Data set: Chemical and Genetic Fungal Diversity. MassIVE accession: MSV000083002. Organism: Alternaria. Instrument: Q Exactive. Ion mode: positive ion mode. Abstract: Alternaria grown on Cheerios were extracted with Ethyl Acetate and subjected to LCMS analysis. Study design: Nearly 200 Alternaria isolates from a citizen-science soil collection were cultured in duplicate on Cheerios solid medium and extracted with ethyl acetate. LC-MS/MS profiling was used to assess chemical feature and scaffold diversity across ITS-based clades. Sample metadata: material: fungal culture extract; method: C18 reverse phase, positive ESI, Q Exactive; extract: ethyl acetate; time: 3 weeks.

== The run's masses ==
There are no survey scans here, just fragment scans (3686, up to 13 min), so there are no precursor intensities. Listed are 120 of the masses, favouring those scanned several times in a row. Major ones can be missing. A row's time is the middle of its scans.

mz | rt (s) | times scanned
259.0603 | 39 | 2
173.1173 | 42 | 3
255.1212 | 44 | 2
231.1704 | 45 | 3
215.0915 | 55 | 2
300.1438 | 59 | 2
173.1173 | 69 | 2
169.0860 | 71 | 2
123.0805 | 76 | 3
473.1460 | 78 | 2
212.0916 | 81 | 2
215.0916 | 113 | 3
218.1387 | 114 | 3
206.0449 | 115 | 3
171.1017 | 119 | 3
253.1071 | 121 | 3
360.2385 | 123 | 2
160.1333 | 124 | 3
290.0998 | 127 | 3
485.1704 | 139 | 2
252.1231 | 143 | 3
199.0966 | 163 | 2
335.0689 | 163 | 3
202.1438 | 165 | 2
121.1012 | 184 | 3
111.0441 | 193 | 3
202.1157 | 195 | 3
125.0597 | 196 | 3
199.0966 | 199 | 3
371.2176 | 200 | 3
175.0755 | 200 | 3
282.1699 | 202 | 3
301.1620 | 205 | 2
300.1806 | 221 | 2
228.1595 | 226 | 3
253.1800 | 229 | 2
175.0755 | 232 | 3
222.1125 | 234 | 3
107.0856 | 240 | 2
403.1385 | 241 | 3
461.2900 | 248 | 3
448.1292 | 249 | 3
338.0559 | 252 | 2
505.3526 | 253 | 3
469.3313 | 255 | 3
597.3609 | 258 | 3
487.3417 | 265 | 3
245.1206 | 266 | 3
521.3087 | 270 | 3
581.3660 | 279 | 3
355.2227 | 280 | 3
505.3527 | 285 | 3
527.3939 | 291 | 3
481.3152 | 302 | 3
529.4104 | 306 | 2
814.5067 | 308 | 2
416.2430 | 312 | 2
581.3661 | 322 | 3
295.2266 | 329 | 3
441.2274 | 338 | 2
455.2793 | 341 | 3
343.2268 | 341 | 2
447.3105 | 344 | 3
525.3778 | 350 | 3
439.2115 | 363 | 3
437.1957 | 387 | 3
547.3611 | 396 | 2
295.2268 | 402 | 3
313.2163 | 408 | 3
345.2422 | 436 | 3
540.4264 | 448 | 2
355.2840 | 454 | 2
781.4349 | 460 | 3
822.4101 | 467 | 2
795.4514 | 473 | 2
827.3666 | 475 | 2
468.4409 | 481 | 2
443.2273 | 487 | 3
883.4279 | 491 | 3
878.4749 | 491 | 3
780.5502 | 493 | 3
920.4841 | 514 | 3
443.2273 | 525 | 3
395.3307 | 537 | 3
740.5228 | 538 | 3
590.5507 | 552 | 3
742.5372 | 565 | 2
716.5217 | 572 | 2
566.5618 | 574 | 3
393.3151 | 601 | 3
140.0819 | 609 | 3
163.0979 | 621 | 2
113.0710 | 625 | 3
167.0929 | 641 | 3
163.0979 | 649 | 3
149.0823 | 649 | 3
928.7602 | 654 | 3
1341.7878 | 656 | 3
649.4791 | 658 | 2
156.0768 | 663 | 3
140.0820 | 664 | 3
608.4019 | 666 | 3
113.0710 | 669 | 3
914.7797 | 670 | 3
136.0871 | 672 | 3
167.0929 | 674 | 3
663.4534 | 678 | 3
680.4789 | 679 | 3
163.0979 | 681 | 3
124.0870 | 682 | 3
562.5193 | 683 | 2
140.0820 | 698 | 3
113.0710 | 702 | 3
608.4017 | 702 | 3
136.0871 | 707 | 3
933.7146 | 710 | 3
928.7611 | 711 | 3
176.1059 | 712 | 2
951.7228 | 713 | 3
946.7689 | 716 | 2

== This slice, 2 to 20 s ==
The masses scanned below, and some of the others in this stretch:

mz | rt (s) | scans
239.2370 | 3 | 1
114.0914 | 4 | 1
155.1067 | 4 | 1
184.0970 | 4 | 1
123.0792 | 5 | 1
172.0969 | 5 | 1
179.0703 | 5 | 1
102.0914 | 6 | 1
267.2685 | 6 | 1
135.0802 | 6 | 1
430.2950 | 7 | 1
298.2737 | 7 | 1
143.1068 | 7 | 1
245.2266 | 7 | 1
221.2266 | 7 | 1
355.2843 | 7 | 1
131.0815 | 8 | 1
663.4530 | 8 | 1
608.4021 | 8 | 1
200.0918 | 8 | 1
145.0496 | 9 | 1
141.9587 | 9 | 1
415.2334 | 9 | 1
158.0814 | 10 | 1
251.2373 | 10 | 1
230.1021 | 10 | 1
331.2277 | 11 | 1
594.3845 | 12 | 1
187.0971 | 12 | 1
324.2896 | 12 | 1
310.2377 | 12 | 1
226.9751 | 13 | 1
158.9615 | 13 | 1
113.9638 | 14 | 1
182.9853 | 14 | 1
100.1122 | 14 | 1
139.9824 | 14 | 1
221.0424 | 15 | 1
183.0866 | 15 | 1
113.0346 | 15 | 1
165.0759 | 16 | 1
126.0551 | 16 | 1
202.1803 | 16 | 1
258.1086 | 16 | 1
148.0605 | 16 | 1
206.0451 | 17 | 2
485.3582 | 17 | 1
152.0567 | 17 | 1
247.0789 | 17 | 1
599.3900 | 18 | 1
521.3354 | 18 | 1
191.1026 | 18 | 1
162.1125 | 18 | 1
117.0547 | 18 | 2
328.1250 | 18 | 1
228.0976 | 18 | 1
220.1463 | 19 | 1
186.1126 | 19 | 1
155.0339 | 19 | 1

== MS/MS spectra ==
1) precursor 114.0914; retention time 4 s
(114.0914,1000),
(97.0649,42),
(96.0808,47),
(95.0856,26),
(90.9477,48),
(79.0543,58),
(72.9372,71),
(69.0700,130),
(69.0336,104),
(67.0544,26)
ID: Likely Caprolactam, OC1=NCCCCC1 (C6H11NO, [M+H]+).
Fragment ions: 67.0544 C5H7+ loss of CH5NO; 69.0336 C4H5O+ loss of C2H7N; 69.0700 C5H9+ loss of CH3NO; 79.0543 C6H7+ loss of H2O + NH3; 96.0808 C6H10N+ loss of H2O; 97.0649 C6H9O+ loss of NH3; 114.0914 C6H12NO+ precursor
Possible structures (probability): Caprolactam, OC1=NCCCCC1 as [M+H]+ (71%); Aminocaproic acid, NCCCCCC(=O)O as [M+H-H2O]+ (8%); something else (21%)

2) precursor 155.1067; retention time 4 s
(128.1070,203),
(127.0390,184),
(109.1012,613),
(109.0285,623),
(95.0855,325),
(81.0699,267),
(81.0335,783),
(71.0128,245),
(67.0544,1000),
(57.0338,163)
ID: Ion C9H15O2+, likely [M+H]+ of C9H14O2; structure open.
Fragment ions: 57.0338 C3H5O+ loss of C6H10O; 67.0544 C5H7+ loss of C4H8O2; 71.0128 C3H3O2+ loss of C6H12; 81.0335 C5H5O+ loss of C4H10O; 81.0699 C6H9+ loss of C3H6O2; 95.0855 C7H11+ loss of C2H4O2; 109.1012 C8H13+ loss of CH2O2

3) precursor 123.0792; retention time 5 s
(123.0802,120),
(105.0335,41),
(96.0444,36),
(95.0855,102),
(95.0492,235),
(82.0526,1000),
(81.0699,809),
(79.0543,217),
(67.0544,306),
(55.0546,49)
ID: The ion is C8H11O+.
Fragment ions: 55.0546 C4H7+ loss of C4H4O; 67.0544 C5H7+ loss of C3H4O; 79.0543 C6H7+ loss of C2H4O; 81.0699 C6H9+ loss of C2H2O; 95.0492 C6H7O+ loss of C2H4; 95.0855 C7H11+ loss of CO; 123.0802 C8H11O+ precursor

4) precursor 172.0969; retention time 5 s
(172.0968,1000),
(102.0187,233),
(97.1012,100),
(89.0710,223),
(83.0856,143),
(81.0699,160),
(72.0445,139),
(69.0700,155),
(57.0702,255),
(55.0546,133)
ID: Ion C8H14NO3+, likely [M+H]+ of C8H13NO3; structure open.
Fragment ions: 55.0546 C4H7+ loss of C4H7NO3; 57.0702 C4H9+ loss of C4H5NO3; 69.0700 C5H9+ loss of C3H5NO3; 72.0445 C3H6NO+ loss of C5H8O2; 81.0699 C6H9+ loss of C2H5NO3; 83.0856 C6H11+ loss of C2H3NO3; 97.1012 C7H13+ loss of CHNO3; 102.0187 C3H4NO3+ loss of C5H10; 172.0968 C8H14NO3+ precursor

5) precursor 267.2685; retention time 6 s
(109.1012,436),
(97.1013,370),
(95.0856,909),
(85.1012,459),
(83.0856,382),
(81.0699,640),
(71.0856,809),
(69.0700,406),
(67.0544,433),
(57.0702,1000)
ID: Ion C18H35O+, likely [M+H]+ of C18H34O; structure open.
Fragment ions: 57.0702 C4H9+; 67.0544 C5H7+; 69.0700 C5H9+ loss of C13H26O; 71.0856 C5H11+ loss of C13H24O; 81.0699 C6H9+ loss of C12H26O; 83.0856 C6H11+ loss of C12H24O; 85.1012 C6H13+ loss of C12H22O; 95.0856 C7H11+ loss of C11H24O; 97.1013 C7H13+ loss of C11H22O; 109.1012 C8H13+ loss of C10H22O
Possible structures for C18H34O [M+H]+ (probability): octadec-1-yn-3-ol, C#CC(O)CCCCCCCCCCCCCCC (5%); octadec-1-en-5-one, C=CCCC(=O)CCCCCCCCCCCCC (5%); octadec-17-en-6-one, C=CCCCCCCCCCCC(=O)CCCCC (4%); something else (86%)

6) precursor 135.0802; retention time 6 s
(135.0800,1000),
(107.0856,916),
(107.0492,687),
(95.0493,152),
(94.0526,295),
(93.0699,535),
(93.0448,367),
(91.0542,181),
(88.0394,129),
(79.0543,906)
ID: The ion is C9H11O+. This scan alone may not settle the call.
Fragment ions: 79.0543 C6H7+ loss of C3H4O; 91.0542 C7H7+ loss of C2H4O; 93.0699 C7H9+ loss of C2H2O; 95.0493 C6H7O+ loss of C3H4; 107.0492 C7H7O+ loss of C2H4; 107.0856 C8H11+ loss of CO; 135.0800 C9H11O+ precursor

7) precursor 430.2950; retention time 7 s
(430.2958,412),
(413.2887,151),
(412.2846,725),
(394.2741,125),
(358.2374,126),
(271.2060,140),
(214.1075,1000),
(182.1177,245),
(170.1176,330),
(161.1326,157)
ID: Level 2: C26H39NO4 | [M+H]+ | CCC(C)c1c(O)c(C(=O)C2C3C(C)CC(C)CC3C=CC2C2(C)OC2C)c(O)n1C Isomers are not excluded.
Fragment ions: 161.1326 C12H17+; 170.1176 C9H16NO2+; 182.1177 C10H16NO2+; 214.1075 C10H16NO4+; 358.2374 C22H32NO3+ loss of C4H8O; 394.2741 C26H36NO2+ loss of 2 H2O; 412.2846 C26H38NO3+ loss of H2O; 430.2958 C26H40NO4+ precursor

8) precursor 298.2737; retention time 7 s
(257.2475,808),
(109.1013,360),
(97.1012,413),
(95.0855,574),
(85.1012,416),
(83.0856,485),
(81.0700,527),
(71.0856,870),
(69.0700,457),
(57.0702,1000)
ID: The ion is C18H36NO2+.
Fragment ions: 57.0702 C4H9+; 69.0700 C5H9+; 71.0856 C5H11+; 81.0700 C6H9+; 83.0856 C6H11+; 85.1012 C6H13+; 95.0855 C7H11+; 97.1012 C7H13+; 109.1013 C8H13+ loss of C10H23NO2; 257.2475 C16H33O2+ loss of C2H3N

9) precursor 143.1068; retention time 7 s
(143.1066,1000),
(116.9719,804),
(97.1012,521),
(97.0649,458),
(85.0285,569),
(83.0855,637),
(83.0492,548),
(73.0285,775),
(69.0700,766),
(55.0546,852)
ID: Mass differences fit CH2O2 to 97.1012, C2H6O to 97.0649, C2H4O2 to 83.0855. By mass alone: 97.1012 C7H13+, 97.0649 C6H9O+, 85.0285 C4H5O2+, 83.0855 C6H11+, 83.0492 C5H7O+, 73.0285 C3H5O2+, 69.0700 C5H9+, 55.0546 C4H7+.

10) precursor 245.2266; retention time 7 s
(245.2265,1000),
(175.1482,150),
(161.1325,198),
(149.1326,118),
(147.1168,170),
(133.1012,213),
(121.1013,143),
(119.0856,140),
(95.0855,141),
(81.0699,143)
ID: The ion is best explained as C18H29+.
Fragment ions: 81.0699 C6H9+ loss of C12H20; 95.0855 C7H11+ loss of C11H18; 119.0856 C9H11+ loss of C9H18; 133.1012 C10H13+ loss of C8H16; 147.1168 C11H15+ loss of C7H14; 149.1326 C11H17+ loss of C7H12; 161.1325 C12H17+ loss of C6H12; 175.1482 C13H19+ loss of C5H10; 245.2265 C18H29+ precursor

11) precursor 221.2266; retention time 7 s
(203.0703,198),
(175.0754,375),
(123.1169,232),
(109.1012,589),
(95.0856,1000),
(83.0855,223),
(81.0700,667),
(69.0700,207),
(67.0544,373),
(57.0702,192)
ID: The ion is C16H29+.
Fragment ions: 57.0702 C4H9+ loss of C12H20; 67.0544 C5H7+ loss of C11H22; 69.0700 C5H9+ loss of C11H20; 81.0700 C6H9+ loss of C10H20; 83.0855 C6H11+ loss of C10H18; 95.0856 C7H11+ loss of C9H18; 109.1012 C8H13+ loss of C8H16; 123.1169 C9H15+ loss of C7H14
Possible structures for C16H30O [M+H-H2O]+ (probability): hexadeca-1,3-dien-6-ol, C=CC=CCC(O)CCCCCCCCCC (5%); something else (95%)

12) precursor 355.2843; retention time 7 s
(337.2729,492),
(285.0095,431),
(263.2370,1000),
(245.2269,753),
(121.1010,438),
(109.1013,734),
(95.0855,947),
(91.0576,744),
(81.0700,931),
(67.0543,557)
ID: Ion C21H39O4+, likely [M+H]+ of C21H38O4; structure open.
Fragment ions: 67.0543 C5H7+; 81.0700 C6H9+; 95.0855 C7H11+; 109.1013 C8H13+; 245.2269 C18H29+; 263.2370 C18H31O+ loss of C3H8O3; 337.2729 C21H37O3+ loss of H2O

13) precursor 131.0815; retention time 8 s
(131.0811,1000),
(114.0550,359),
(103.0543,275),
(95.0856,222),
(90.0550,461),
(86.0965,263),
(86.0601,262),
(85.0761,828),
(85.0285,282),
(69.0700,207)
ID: The ion is C5H11N2O2+.
Fragment ions: 85.0285 C4H5O2+ loss of CH6N2; 85.0761 C4H9N2+ loss of CH2O2; 86.0601 C4H8NO+ loss of CH3NO; 90.0550 C3H8NO2+ loss of C2H3N; 114.0550 C5H8NO2+ loss of NH3; 131.0811 C5H11N2O2+ precursor

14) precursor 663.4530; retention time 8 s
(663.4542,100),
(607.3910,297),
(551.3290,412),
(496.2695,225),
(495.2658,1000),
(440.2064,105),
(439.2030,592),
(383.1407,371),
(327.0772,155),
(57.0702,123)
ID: [M+H]+, C42H63O4P, CC(C)(C)c1ccc(OP(=O)(Oc2ccc(C(C)(C)C)cc2C(C)(C)C)Oc2ccc(C(C)(C)C)cc2C(C)(C)C)c(C(C)(C)C)c1, Tris(2,4-di-tert-butylphenyl)phosphate [level 2].
Fragment ions: 327.0772 C18H16O4P+; 383.1407 C22H24O4P+; 439.2030 C26H32O4P+; 495.2658 C30H40O4P+ loss of C12H24; 551.3290 C34H48O4P+ loss of C8H16; 607.3910 C38H56O4P+ loss of C4H8; 663.4542 C42H64O4P+ precursor

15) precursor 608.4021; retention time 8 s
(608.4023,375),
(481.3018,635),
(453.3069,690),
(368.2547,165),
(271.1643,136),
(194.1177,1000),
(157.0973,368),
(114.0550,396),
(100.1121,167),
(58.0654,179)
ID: Ion C31H54N5O7+, likely [M+H]+ of C31H53N5O7; structure open.
Fragment ions: 58.0654 C3H8N+; 100.1121 C6H14N+; 114.0550 C5H8NO2+; 157.0973 C7H13N2O2+; 194.1177 C11H16NO2+; 368.2547 C19H34N3O4+; 453.3069 C23H41N4O5+ loss of C8H13NO2; 481.3018 C24H41N4O6+ loss of C7H13NO; 608.4023 C31H54N5O7+ precursor
Possible structures for C31H53N5O7 [M+H]+ (probability): CCC(C)C1NC(=O)C2CCCN2C(=O)C(C(C)CC)OC(=O)CCNC(=O)C(C)N(C)C(=O)C(C(C)CC)N(C)C1=O (7%); CCC(C)C1N=C(O)C2CCCN2C(=O)C(CC(C)C)OC(=O)CCN=C(O)C(C)N(C)C(=O)C(C(C)CC)N(C)C1=O (6%); something else (87%)

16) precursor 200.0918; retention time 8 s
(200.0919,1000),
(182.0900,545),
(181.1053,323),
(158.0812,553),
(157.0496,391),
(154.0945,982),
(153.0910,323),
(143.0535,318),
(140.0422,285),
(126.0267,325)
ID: Ion formula probably C9H14NO4+. Another ion of the same compound would help confirm this.

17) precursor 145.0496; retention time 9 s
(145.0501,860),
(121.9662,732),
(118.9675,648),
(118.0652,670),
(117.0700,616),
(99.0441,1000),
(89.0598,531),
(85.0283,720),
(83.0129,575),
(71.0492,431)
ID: The ion is C6H9O4+.
Fragment ions: 71.0492 C4H7O+ loss of C2H2O3; 83.0129 C4H3O2+ loss of C2H6O2; 85.0283 C4H5O2+ loss of C2H4O2; 89.0598 C4H9O2+ loss of C2O2; 99.0441 C5H7O2+ loss of CH2O2; 145.0501 C6H9O4+ precursor

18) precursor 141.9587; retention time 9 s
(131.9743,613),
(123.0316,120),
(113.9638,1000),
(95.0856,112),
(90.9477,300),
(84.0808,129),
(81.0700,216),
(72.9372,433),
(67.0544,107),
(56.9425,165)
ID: Reads as inorganic or metal-containing ion.

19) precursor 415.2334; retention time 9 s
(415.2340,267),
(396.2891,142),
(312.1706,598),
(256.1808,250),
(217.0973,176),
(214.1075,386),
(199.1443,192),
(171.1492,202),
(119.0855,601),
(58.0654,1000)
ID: Tentatively Tentoxin, CC(C)CC1NC(=O)C(C)N(C)C(=O)CNC(=O)C(=Cc2ccccc2)N(C)C1=O or a related isomer (C22H30N4O4, [M+H]+).
Fragment ions: 58.0654 C3H8N+; 119.0855 C9H11+; 171.1492 C9H19N2O+; 199.1443 C10H19N2O2+; 214.1075 C10H16NO4+; 217.0973 C12H13N2O2+ loss of C10H18N2O2; 256.1808 C16H22N3+ loss of C6H9NO4; 312.1706 C18H22N3O2+ loss of C4H9NO2; 415.2340 C22H31N4O4+ precursor

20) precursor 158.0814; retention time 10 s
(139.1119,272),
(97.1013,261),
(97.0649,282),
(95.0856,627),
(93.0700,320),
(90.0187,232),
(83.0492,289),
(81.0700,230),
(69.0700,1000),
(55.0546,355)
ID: Ion C7H12NO3+, likely [M+H]+ of C7H11NO3; structure open.
Fragment ions: 55.0546 C4H7+ loss of C3H5NO3; 69.0700 C5H9+ loss of C2H3NO3; 81.0700 C6H9+ loss of CH3NO3; 83.0492 C5H7O+ loss of C2H5NO2; 90.0187 C2H4NO3+ loss of C5H8; 97.0649 C6H9O+ loss of CH3NO2

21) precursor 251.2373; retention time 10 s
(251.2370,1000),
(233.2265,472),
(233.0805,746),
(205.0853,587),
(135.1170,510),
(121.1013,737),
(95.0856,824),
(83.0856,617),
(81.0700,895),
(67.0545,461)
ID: The ion is C17H31O+.
Fragment ions: 67.0545 C5H7+ loss of C12H24O; 81.0700 C6H9+ loss of C11H22O; 83.0856 C6H11+ loss of C11H20O; 95.0856 C7H11+ loss of C10H20O; 135.1170 C10H15+ loss of C7H16O; 233.2265 C17H29+ loss of H2O; 251.2370 C17H31O+ precursor

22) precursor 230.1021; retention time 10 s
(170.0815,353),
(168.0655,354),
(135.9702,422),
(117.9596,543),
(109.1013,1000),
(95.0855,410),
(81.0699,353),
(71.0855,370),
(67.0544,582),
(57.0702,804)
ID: The ion is C10H16NO5+.
Fragment ions: 57.0702 C4H9+ loss of C6H7NO5; 67.0544 C5H7+ loss of C5H9NO5; 71.0855 C5H11+ loss of C5H5NO5; 81.0699 C6H9+ loss of C4H7NO5; 95.0855 C7H11+ loss of C3H5NO5; 109.1013 C8H13+ loss of C2H3NO5; 168.0655 C8H10NO3+ loss of C2H6O2; 170.0815 C8H12NO3+ loss of C2H4O2

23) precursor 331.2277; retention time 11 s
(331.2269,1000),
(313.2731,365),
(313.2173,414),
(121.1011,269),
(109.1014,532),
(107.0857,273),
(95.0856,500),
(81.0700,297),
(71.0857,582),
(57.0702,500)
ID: The ion is C21H31O3+. Class: Prenol lipids.
Fragment ions: 57.0702 C4H9+; 71.0857 C5H11+; 81.0700 C6H9+; 95.0856 C7H11+; 107.0857 C8H11+; 109.1014 C8H13+; 313.2173 C21H29O2+ loss of H2O; 331.2269 C21H31O3+ precursor

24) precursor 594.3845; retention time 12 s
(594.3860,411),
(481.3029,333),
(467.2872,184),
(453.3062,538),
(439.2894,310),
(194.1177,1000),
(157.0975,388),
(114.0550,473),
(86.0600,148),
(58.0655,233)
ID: Tentative: Destruxin B (C30H51N5O7, [M+H]+), CCC(C)C1NC(=O)C2CCCN2C(=O)C(CC(C)C)OC(=O)CCNC(=O)C(C)N(C)C(=O)C(C(C)C)N(C)C1=O, or a close isomer.
Fragment ions: 58.0655 C3H8N+; 86.0600 C4H8NO+; 114.0550 C5H8NO2+; 157.0975 C7H13N2O2+; 194.1177 C11H16NO2+; 453.3062 C23H41N4O5+ loss of C7H11NO2; 481.3029 C24H41N4O6+ loss of C6H11NO; 594.3860 C30H52N5O7+ precursor

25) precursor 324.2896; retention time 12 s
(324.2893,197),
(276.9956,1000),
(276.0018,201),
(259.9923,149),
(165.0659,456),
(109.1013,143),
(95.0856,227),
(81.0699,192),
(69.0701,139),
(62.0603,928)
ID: Level 3: NAE 18:2 | C20H37NO2 | [M+H]+. The chain is known only by its carbons and double bonds.
Fragment ions: 62.0603 C2H8NO+; 69.0701 C5H9+; 81.0699 C6H9+; 95.0856 C7H11+; 109.1013 C8H13+; 324.2893 C20H38NO2+ precursor

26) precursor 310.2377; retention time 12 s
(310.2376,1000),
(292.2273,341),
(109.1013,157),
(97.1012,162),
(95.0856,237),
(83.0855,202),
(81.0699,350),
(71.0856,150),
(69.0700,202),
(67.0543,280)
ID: The ion is C18H32NO3+.
Fragment ions: 67.0543 C5H7+; 69.0700 C5H9+; 71.0856 C5H11+; 81.0699 C6H9+; 83.0855 C6H11+; 95.0856 C7H11+; 97.1012 C7H13+; 109.1013 C8H13+; 292.2273 C18H30NO2+ loss of H2O; 310.2376 C18H32NO3+ precursor

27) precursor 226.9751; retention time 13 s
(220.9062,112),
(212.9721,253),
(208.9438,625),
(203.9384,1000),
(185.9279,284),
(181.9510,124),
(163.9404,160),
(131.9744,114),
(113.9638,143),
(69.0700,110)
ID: Reads as inorganic or metal-containing ion.

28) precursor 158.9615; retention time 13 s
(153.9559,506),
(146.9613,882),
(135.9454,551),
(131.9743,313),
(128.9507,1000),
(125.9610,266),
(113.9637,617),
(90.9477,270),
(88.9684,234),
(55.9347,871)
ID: Reads as salt cluster ion.

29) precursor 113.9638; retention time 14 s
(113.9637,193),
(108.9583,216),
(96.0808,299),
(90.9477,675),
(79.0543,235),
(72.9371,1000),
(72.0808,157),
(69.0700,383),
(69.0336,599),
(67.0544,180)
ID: Probably not a sample metabolite as such: iron adduct ion, FeC2H4NO+. This scan alone may not settle the call.

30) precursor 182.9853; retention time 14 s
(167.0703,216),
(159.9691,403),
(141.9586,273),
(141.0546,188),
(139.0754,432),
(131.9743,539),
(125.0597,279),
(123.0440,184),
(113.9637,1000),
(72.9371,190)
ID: Probably not a sample metabolite as such: iron adduct ion, FeC5H7N2O2+.

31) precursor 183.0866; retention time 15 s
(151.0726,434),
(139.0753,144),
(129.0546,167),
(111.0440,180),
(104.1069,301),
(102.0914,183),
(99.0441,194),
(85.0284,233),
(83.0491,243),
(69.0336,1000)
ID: Tentatively Mannitol, OCC(O)C(O)C(O)C(O)CO or a related isomer (C6H14O6, [M+H]+).
Fragment ions: 69.0336 C4H5O+; 83.0491 C5H7O+; 85.0284 C4H5O2+; 99.0441 C5H7O2+; 111.0440 C6H7O2+; 129.0546 C6H9O3+ loss of 3 H2O
Possible structures for C6H14O6 [M+H]+ (probability): Mannitol, OCC(O)C(O)C(O)C(O)CO (48%); 3-[(1S)-1,2-dihydroxyethoxy]butane-1,2,4-triol, OCC(O)OC(CO)C(O)CO (5%); 2-(hydroxymethyl)pentane-1,2,3,4,5-pentol, OCC(O)C(O)C(O)(CO)CO (3%); something else (44%)

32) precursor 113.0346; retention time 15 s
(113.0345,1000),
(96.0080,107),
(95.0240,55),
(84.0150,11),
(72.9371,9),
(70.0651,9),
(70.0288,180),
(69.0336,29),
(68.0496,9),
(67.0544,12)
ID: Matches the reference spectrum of Uracil. Formula C4H4N2O2, ion [M+H]+, structure O=c1cc[nH]c(=O)[nH]1. No standard was run, so an isomer is possible.
Fragment ions: 70.0288 C3H4NO+ loss of HNCO; 95.0240 C4H3N2O+ loss of H2O; 96.0080 C4H2NO2+ loss of NH3; 113.0345 C4H5N2O2+ precursor

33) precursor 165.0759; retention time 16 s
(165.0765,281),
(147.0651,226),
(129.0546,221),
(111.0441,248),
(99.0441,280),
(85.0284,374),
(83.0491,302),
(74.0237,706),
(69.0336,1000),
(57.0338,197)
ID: Elutes with scan 31, and the two masses fit one molecule, C6H14O6, as [M+H]+ there and [M+H-H2O]+ here. So this ion is probably C6H13O5+.
Fragment ions: 57.0338 C3H5O+ loss of C3H8O4; 69.0336 C4H5O+; 83.0491 C5H7O+; 85.0284 C4H5O2+; 99.0441 C5H7O2+; 111.0441 C6H7O2+ loss of 3 H2O; 129.0546 C6H9O3+ loss of 2 H2O; 147.0651 C6H11O4+ loss of H2O; 165.0765 C6H13O5+ precursor
Possible structures (probability): Mannitol, OCC(O)C(O)C(O)C(O)CO as [M+H-H2O]+ (9%); 1,5-anhydro-glucitol, OCC1OCC(O)C(O)C1O as [M+H]+ (9%); 2-[(1R)-1,2-dihydroxyethyl]oxolane-3,4-diol, OCC(O)C1OCC(O)C1O as [M+H]+ (7%); 3,4,5-trihydroxy-2-(hydroxymethyl)pentanal, O=CC(CO)C(O)C(O)CO as [M+H]+ (5%); something else (70%)

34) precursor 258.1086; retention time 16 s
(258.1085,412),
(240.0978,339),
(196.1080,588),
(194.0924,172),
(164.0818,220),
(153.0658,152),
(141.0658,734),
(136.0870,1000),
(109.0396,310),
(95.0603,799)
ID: Ion C10H16N3O5+, likely [M+H]+ of C10H15N3O5; structure open.
Fragment ions: 95.0603 C5H7N2+ loss of C5H9NO5; 109.0396 C5H5N2O+ loss of C5H11NO4; 136.0870 C7H10N3+ loss of C3H6O5; 141.0658 C6H9N2O2+ loss of C4H7NO3; 153.0658 C7H9N2O2+ loss of C3H7NO3; 164.0818 C8H10N3O+ loss of C2H6O4; 194.0924 C9H12N3O2+ loss of CH2O2 + H2O; 196.1080 C9H14N3O2+ loss of CH2O3; 240.0978 C10H14N3O4+ loss of H2O; 258.1085 C10H16N3O5+ precursor

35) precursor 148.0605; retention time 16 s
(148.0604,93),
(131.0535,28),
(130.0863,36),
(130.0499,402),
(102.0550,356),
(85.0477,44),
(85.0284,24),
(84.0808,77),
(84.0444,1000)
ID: Neutral formula C5H9NO4 ([M+H]+); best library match glutamic acid, SMILES C(N)(CCC(=O)O)C(=O)O. Isomers are not excluded.
Fragment ions: 84.0444 C4H6NO+ loss of CH2O2 + H2O; 85.0284 C4H5O2+ loss of CH5NO2; 102.0550 C4H8NO2+ loss of CH2O2; 130.0499 C5H8NO3+ loss of H2O; 148.0604 C5H10NO4+ precursor

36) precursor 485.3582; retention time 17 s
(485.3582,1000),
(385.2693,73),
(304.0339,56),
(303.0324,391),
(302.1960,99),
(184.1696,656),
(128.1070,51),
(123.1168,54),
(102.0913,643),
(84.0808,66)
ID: Ion C26H49N2O6+, likely [M+H]+ of C26H48N2O6; structure open.
Fragment ions: 84.0808 C5H10N+; 102.0913 C5H12NO+; 123.1168 C9H15+; 128.1070 C7H14NO+; 184.1696 C11H22NO+; 302.1960 C15H28NO5+ loss of C11H21NO; 385.2693 C20H37N2O5+ loss of C6H12O; 485.3582 C26H49N2O6+ precursor
Possible structures for C26H48N2O6 [M+H]+ (probability): CC1(C)CC(OC(=O)CCC(=O)OC2CC(C)(C)N(CCO)C(C)(C)C2)CC(C)(C)N1CCO (31%); CC1(C)CC(O)CC(C)(C)N1CCOC(=O)CCC(=O)OCCN1C(C)(C)CC(O)CC1(C)C (in silico) (5%); CCON1C(C)(C)CC(OC(=O)CCC(=O)OC2CC(C)(C)N(OCC)C(C)(C)C2)CC1(C)C (4%); CC(O)N1C(C)(C)CC(OC(=O)CCC(=O)OC2CC(C)(C)N(C(C)O)C(C)(C)C2)CC1(C)C (3%); something else (57%)

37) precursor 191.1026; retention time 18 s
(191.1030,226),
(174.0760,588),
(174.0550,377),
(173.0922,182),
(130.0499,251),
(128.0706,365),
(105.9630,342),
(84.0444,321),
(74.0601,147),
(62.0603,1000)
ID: Ion C7H15N2O4+, likely [M+H]+ of C7H14N2O4; structure open. Class: Carboxylic acids and derivatives.
Fragment ions: 62.0603 C2H8NO+ loss of C5H7NO3; 74.0601 C3H8NO+ loss of C4H7NO3; 84.0444 C4H6NO+ loss of C3H9NO3; 128.0706 C6H10NO2+ loss of CH5NO2; 130.0499 C5H8NO3+ loss of C2H7NO; 173.0922 C7H13N2O3+ loss of H2O; 174.0760 C7H12NO4+ loss of NH3; 191.1030 C7H15N2O4+ precursor
Possible structures for C7H14N2O4 [M+H]+ (probability): n5-(2-hydroxyethyl)-l-glutamine, NC(CCC(=O)NCCO)C(=O)O (23%); 2-amino-5-(2-aminoethoxy)-5-oxopentanoic acid, NCCOC(=O)CCC(N)C(=O)O (9%); something else (68%)

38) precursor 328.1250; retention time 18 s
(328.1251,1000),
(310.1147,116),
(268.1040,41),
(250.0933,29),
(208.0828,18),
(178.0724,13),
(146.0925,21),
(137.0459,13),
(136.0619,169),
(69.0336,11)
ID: Ion C12H18N5O6+, likely [M+H]+ of C12H17N5O6; structure open.
Fragment ions: 69.0336 C4H5O+; 136.0619 C5H6N5+ loss of C7H12O6; 137.0459 C5H5N4O+ loss of C7H13NO5; 146.0925 C5H12N3O2+ loss of C7H6N2O4; 178.0724 C7H8N5O+ loss of C5H10O5; 208.0828 C8H10N5O2+ loss of C4H8O4; 250.0933 C10H12N5O3+ loss of C2H6O3; 268.1040 C10H14N5O4+ loss of C2H4O2; 310.1147 C12H16N5O5+ loss of H2O; 328.1251 C12H18N5O6+ precursor
Possible structures for C12H17N5O6 [M+H]+ (probability): Nc1ncnc2c1ncn2C1OC(CO)C(O)C(O)C(O)C1O (31%); something else (69%)

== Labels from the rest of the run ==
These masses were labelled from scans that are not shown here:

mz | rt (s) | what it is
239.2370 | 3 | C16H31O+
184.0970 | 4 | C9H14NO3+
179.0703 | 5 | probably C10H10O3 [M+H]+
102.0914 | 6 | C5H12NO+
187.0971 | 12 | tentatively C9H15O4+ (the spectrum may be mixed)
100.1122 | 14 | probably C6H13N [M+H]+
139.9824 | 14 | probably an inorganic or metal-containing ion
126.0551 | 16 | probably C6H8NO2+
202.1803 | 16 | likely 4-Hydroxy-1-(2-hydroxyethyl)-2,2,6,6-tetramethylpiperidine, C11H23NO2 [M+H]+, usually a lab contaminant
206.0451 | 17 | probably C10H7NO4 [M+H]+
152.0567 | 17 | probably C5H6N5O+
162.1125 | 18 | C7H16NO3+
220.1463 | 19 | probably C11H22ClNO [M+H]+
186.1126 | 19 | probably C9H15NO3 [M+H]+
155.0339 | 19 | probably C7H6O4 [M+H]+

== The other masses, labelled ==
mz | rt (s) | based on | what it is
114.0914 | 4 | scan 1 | likely Caprolactam, C6H11NO [M+H]+, usually a lab contaminant
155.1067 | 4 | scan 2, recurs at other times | probably C9H14O2 [M+H]+ (perhaps background, or a peak's tail)
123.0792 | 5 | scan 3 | C8H11O+
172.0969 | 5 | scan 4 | probably C8H13NO3 [M+H]+
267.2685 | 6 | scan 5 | probably C18H34O [M+H]+
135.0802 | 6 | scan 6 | probably C9H11O+
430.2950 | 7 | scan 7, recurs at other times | putatively CCC(C)c1c(O)c(C(=O)C2C3C(C)CC(C)CC3C=CC2C2(C)OC2C)c(O)n1C, C26H39NO4 [M+H]+ (perhaps background, or a peak's tail)
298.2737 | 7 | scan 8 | C18H36NO2+
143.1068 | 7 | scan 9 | unlabelled
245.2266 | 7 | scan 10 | C18H29+
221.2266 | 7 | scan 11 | C16H29+
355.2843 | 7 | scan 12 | probably C21H38O4 [M+H]+
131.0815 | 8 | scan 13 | C5H11N2O2+
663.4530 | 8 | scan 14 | putatively Tris(2,4-di-tert-butylphenyl)phosphate, C42H63O4P [M+H]+, usually a lab contaminant
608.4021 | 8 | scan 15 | probably C31H53N5O7 [M+H]+
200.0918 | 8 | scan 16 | tentatively C9H14NO4+
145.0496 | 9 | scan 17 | C6H9O4+
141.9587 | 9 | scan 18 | probably an inorganic or metal-containing ion
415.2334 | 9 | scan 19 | tentatively Tentoxin or an isomer, C22H30N4O4 [M+H]+
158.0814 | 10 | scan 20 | probably C7H11NO3 [M+H]+
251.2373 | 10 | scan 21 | C17H31O+
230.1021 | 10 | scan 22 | C10H16NO5+
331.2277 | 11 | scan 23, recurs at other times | C21H31O3+ (perhaps background, or a peak's tail)
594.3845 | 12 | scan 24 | tentatively Destruxin B or an isomer, C30H51N5O7 [M+H]+
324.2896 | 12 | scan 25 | NAE 18:2, C20H37NO2 [M+H]+
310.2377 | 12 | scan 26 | C18H32NO3+
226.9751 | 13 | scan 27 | probably an inorganic or metal-containing ion
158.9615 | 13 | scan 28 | probably a salt cluster ion
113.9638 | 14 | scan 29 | probably an iron adduct ion
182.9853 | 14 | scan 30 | probably an iron adduct ion
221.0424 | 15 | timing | probably [M+K]+ of the molecule that gives 183.0866 (tentatively Mannitol or an isomer)
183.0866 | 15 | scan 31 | tentatively Mannitol or an isomer, C6H14O6 [M+H]+
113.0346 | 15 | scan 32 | putatively Uracil, C4H4N2O2 [M+H]+
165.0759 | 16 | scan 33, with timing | probably [M+H-H2O]+ of the molecule that gives 183.0866 (tentatively Mannitol or an isomer)
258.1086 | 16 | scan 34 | probably C10H15N3O5 [M+H]+
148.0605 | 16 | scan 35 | putatively glutamic acid, C5H9NO4 [M+H]+
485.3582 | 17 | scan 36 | probably C26H48N2O6 [M+H]+
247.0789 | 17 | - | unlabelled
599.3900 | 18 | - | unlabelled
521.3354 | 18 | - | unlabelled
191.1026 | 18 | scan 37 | probably C7H14N2O4 [M+H]+
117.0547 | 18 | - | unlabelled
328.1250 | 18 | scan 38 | probably C12H17N5O6 [M+H]+
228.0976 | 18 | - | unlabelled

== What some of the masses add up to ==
- At 15 s, 3 masses probably come from one molecule, tentatively Mannitol or an isomer (C6H14O6): 183.0866 [M+H]+, 221.0424 [M+K]+ and 165.0759 [M+H-H2O]+.